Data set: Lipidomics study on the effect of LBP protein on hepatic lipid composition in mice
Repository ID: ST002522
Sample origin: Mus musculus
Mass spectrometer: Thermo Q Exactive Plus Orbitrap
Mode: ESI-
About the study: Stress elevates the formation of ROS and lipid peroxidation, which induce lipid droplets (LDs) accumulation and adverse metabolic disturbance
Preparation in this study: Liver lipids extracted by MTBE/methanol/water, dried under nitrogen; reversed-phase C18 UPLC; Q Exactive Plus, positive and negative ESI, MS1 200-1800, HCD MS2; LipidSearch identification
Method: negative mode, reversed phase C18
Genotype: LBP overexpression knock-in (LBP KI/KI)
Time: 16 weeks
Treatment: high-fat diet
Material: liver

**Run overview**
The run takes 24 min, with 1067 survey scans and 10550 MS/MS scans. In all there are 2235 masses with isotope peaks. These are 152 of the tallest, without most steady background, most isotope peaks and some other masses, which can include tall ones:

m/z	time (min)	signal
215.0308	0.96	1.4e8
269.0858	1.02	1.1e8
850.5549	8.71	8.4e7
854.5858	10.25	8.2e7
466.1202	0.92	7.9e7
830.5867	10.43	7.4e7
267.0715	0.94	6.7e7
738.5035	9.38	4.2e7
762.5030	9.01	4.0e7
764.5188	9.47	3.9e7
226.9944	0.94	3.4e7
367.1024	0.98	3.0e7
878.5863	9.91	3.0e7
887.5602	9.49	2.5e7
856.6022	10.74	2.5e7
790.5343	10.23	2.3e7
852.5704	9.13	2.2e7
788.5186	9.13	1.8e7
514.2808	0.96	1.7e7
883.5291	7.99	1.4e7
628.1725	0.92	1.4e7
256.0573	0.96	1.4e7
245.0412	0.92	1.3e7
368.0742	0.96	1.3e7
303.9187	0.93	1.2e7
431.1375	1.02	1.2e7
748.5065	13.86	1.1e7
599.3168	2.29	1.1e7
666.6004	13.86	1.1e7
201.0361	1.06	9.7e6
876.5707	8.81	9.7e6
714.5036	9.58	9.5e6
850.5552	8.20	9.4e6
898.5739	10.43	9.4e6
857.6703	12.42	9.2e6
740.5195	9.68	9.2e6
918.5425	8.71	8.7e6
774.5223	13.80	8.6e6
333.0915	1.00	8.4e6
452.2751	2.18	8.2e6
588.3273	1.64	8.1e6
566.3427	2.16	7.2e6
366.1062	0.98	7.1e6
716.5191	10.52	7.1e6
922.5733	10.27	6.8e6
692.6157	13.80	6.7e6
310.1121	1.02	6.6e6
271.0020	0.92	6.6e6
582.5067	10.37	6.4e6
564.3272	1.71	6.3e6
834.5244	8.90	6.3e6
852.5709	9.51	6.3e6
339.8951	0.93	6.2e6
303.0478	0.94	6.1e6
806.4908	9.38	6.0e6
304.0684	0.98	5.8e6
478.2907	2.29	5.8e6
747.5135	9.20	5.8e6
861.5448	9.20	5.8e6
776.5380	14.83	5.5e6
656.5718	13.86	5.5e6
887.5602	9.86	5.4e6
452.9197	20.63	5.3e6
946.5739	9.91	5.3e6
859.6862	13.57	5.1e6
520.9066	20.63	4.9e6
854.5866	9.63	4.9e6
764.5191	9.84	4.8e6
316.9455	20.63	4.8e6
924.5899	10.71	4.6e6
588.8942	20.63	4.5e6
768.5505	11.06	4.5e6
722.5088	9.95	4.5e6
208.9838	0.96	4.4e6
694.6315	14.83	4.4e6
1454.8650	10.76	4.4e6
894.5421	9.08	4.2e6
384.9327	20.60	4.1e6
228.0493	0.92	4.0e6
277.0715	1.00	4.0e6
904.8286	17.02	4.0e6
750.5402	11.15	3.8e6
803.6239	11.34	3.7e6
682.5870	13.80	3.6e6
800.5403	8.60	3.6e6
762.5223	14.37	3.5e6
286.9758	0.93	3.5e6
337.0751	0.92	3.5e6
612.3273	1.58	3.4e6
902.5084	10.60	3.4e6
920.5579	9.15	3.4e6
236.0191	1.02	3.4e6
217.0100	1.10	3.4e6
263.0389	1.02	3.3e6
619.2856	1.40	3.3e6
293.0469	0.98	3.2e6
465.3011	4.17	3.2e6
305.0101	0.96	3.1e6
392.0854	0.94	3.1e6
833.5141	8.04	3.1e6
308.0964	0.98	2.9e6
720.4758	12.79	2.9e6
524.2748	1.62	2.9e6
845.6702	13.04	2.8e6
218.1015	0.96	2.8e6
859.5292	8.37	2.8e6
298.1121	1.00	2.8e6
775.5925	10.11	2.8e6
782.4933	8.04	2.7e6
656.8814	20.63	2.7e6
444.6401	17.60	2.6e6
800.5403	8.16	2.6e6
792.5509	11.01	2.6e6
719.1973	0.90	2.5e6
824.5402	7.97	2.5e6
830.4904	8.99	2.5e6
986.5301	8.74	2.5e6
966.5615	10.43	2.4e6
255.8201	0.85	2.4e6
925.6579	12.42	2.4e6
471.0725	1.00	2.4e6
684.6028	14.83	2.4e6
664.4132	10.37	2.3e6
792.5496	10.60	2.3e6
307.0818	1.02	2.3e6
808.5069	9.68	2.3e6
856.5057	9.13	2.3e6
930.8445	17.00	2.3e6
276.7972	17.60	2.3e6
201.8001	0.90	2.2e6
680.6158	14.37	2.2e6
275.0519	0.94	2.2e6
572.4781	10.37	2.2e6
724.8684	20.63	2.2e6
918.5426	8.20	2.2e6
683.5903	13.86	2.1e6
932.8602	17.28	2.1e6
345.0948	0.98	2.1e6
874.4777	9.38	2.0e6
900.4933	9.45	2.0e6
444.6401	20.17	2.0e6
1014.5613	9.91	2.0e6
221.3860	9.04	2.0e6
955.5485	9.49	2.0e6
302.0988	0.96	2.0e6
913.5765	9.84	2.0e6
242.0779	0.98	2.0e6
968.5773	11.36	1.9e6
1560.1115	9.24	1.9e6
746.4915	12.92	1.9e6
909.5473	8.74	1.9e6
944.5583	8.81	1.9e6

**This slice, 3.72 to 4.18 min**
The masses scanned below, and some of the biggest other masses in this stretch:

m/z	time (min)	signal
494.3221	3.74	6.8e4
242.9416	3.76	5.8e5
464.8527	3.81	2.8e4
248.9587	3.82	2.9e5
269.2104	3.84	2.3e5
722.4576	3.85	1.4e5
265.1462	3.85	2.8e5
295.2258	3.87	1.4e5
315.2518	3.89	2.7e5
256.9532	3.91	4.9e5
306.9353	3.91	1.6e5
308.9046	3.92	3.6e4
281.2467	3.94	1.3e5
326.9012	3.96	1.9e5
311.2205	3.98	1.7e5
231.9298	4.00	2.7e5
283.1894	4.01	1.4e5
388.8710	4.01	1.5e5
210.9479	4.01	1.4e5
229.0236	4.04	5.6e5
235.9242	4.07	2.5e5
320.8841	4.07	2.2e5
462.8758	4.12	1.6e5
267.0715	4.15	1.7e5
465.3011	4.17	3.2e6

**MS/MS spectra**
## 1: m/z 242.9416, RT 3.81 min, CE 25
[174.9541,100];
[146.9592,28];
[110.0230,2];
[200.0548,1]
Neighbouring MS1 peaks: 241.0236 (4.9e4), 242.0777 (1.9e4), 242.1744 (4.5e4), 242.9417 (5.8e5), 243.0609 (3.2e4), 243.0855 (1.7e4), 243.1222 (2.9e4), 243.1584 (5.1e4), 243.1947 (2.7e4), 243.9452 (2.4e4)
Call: Reads as inorganic or metal-containing ion. A better scan would help confirm this.

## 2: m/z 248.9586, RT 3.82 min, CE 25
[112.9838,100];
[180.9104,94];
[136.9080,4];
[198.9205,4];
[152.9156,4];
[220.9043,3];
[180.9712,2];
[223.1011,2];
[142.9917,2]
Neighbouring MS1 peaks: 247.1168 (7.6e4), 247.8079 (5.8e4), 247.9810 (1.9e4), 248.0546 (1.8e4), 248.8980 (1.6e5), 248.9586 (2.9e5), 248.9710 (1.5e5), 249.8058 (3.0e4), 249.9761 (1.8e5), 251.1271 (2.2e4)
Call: Tentative composition C10H2O6P-. May be an in-source fragment. Some main peaks are unassigned, so the spectrum may be mixed. The spectrum may be mixed.

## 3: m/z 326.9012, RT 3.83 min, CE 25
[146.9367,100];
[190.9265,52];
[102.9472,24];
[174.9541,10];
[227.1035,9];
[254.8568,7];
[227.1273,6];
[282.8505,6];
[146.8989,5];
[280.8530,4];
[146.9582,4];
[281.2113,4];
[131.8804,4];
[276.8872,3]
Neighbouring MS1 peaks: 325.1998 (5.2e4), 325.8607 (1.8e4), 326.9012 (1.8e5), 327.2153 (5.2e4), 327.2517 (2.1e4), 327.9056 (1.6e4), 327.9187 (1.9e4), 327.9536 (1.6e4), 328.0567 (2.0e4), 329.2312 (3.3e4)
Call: Reads as inorganic or metal-containing ion.

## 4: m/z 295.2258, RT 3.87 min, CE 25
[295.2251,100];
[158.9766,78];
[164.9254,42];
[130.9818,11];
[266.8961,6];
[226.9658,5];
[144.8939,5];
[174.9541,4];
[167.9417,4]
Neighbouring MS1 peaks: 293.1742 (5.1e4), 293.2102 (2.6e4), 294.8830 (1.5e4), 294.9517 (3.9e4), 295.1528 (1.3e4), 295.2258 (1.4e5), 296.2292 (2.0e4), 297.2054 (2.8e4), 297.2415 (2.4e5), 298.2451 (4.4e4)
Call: Reads as inorganic or metal-containing ion.

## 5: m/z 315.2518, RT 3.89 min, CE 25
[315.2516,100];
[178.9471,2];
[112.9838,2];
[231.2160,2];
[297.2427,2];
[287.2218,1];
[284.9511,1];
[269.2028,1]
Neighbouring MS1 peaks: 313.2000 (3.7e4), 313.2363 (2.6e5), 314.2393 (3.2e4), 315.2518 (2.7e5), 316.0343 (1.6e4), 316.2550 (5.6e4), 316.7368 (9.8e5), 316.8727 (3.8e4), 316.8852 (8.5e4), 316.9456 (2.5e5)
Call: Tentative composition C18H35O4-. A better scan would help confirm this.

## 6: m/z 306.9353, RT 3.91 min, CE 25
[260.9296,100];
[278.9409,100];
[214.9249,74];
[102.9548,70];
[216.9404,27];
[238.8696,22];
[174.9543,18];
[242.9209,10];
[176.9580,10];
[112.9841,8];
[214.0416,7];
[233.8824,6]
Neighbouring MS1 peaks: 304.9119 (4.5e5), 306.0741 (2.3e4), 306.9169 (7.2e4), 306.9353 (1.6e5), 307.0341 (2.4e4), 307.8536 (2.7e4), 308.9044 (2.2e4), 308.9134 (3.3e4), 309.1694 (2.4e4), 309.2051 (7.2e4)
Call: Reads as inorganic or metal-containing ion.

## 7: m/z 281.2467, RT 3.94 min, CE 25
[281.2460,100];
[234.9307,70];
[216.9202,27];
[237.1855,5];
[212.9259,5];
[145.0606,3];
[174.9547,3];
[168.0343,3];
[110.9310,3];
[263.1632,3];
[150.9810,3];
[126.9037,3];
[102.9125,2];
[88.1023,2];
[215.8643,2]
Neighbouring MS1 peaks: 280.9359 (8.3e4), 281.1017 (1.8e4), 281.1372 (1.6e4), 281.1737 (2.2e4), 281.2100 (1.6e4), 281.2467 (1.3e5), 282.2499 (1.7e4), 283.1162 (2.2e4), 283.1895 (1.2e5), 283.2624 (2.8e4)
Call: Reads as inorganic or metal-containing ion. The spectrum may be mixed.

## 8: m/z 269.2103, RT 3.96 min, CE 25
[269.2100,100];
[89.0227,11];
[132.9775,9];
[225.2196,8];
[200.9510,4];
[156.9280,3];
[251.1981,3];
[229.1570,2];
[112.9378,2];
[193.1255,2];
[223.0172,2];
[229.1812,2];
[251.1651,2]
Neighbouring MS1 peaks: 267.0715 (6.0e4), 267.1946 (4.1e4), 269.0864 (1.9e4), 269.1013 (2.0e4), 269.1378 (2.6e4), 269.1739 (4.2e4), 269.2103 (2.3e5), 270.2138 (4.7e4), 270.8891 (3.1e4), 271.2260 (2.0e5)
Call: Tentative composition C16H29O3-. A better scan would help confirm this.

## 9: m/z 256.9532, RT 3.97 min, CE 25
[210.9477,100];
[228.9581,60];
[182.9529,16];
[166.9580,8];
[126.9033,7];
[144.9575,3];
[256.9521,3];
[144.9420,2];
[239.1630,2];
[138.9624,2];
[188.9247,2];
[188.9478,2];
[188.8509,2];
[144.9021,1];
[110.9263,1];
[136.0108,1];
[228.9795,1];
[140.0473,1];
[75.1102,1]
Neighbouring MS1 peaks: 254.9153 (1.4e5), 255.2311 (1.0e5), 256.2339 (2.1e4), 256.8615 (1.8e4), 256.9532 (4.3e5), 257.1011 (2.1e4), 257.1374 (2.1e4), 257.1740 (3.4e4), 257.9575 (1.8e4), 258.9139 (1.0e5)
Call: Reads as inorganic or metal-containing ion.

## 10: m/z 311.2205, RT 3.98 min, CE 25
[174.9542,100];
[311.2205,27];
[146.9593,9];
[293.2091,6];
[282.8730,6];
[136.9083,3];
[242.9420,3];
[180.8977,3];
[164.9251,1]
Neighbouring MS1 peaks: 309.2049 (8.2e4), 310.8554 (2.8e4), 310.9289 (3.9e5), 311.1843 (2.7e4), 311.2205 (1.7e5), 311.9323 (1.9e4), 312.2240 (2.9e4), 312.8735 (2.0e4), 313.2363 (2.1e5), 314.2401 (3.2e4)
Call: Tentative composition C18H31O4-. Some main peaks are unassigned, so the spectrum may be mixed. The spectrum may be mixed.

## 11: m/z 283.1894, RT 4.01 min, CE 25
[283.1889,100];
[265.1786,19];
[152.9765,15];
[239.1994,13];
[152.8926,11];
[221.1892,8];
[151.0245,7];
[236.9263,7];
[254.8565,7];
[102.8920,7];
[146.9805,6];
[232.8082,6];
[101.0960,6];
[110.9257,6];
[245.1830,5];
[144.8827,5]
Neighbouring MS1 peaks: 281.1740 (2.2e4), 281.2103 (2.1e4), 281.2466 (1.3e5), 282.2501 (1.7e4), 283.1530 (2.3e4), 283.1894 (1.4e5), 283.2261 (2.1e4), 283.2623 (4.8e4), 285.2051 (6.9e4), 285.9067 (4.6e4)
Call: Tentative composition C16H27O4-.

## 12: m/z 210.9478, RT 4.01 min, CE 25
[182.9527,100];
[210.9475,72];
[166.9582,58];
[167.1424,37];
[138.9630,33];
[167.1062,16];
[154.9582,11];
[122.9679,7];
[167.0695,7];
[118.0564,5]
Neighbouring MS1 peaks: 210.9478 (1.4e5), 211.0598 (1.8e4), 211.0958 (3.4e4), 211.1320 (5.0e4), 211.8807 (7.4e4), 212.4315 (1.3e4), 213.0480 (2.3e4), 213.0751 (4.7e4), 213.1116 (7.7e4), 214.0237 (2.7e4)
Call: Reads as inorganic or metal-containing ion.

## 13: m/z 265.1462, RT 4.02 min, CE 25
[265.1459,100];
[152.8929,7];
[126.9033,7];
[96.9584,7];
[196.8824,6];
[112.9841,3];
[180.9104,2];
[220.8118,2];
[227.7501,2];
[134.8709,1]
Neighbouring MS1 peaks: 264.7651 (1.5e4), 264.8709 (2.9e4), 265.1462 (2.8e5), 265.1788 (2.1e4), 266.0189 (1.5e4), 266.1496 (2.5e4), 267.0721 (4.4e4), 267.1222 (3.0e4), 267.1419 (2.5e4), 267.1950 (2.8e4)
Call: Reads as inorganic or metal-containing ion.

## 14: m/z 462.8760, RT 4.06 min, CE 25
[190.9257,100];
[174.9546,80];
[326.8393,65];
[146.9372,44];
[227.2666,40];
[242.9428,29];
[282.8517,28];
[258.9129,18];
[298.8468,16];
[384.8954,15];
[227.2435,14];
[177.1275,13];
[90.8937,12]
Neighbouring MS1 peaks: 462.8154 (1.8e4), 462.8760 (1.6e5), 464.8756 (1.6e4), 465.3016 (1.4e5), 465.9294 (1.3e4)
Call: Reads as inorganic or metal-containing ion.

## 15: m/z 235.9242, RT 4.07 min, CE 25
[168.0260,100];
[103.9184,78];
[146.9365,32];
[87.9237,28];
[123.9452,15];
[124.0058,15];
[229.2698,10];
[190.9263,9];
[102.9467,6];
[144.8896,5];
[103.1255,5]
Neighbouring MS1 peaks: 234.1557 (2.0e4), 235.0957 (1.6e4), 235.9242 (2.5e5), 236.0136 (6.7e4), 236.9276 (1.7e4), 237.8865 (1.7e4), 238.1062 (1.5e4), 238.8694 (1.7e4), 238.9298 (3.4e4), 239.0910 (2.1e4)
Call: Reads as inorganic or metal-containing ion.

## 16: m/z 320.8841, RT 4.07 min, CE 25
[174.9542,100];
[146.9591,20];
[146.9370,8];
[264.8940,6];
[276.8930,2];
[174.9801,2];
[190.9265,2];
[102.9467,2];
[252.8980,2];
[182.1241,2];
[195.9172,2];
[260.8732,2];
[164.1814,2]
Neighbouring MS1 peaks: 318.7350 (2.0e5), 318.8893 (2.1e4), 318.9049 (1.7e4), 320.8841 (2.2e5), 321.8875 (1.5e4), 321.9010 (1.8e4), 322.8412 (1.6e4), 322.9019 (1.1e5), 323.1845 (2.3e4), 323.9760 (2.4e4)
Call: Reads as inorganic or metal-containing ion.

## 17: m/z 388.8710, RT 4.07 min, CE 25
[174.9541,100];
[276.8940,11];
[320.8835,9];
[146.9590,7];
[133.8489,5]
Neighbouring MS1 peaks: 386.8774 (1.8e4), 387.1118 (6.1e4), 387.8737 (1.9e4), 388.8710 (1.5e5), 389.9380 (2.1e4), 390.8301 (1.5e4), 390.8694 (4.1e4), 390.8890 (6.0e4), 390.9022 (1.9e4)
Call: Reads as inorganic or metal-containing ion.

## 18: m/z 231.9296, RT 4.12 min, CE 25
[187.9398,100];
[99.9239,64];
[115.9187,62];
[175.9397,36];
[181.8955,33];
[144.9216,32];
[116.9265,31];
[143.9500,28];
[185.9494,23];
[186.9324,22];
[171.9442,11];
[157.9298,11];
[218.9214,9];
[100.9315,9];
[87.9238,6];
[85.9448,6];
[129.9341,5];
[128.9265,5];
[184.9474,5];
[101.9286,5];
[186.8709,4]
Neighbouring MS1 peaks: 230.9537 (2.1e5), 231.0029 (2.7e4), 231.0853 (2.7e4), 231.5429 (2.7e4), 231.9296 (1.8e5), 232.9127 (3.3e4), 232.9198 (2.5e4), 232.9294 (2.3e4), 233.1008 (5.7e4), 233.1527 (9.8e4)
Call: Reads as inorganic or metal-containing ion.

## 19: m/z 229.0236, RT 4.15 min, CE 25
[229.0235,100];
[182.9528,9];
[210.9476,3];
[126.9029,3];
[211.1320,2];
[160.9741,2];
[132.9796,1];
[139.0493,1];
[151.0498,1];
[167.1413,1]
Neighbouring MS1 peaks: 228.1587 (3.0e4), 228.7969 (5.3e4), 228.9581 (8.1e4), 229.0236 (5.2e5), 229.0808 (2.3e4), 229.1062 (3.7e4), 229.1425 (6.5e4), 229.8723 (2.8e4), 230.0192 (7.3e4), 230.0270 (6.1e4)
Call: Reads as inorganic or metal-containing ion.

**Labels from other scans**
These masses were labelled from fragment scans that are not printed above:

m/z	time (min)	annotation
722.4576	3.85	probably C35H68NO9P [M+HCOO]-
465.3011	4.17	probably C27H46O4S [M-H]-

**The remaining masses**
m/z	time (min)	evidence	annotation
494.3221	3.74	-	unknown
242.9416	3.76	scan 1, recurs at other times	probably an inorganic or metal-containing ion (perhaps background, or a peak's tail)
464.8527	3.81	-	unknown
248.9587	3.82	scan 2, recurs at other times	tentatively C10H2O6P- (the spectrum may be mixed) (perhaps background, or a peak's tail)
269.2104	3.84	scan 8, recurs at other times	tentatively C16H29O3- (perhaps background, or a peak's tail)
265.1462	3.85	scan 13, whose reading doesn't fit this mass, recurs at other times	unknown (perhaps background, or a peak's tail)
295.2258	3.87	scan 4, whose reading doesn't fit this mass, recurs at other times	unknown (perhaps background, or a peak's tail)
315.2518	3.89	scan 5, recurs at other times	tentatively C18H35O4- (perhaps background, or a peak's tail)
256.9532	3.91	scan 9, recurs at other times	probably an inorganic or metal-containing ion (perhaps background, or a peak's tail)
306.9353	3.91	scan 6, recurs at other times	probably an inorganic or metal-containing ion (perhaps background, or a peak's tail)
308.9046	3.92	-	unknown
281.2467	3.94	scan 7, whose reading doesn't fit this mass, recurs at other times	unknown (perhaps background, or a peak's tail)
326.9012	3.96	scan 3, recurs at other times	probably an inorganic or metal-containing ion (perhaps background, or a peak's tail)
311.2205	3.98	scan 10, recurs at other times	tentatively C18H31O4- (the spectrum may be mixed) (perhaps background, or a peak's tail)
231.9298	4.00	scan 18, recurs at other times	probably an inorganic or metal-containing ion (perhaps background, or a peak's tail)
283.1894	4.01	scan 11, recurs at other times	tentatively C16H27O4- (perhaps background, or a peak's tail)
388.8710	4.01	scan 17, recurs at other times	probably an inorganic or metal-containing ion (perhaps background, or a peak's tail)
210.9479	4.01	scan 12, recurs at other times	probably an inorganic or metal-containing ion (perhaps background, or a peak's tail)
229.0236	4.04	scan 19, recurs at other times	probably an inorganic or metal-containing ion (perhaps background, or a peak's tail)
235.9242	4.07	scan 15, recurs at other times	probably an inorganic or metal-containing ion (perhaps background, or a peak's tail)
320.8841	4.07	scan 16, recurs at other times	probably an inorganic or metal-containing ion (perhaps background, or a peak's tail)
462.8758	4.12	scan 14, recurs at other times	probably an inorganic or metal-containing ion (perhaps background, or a peak's tail)
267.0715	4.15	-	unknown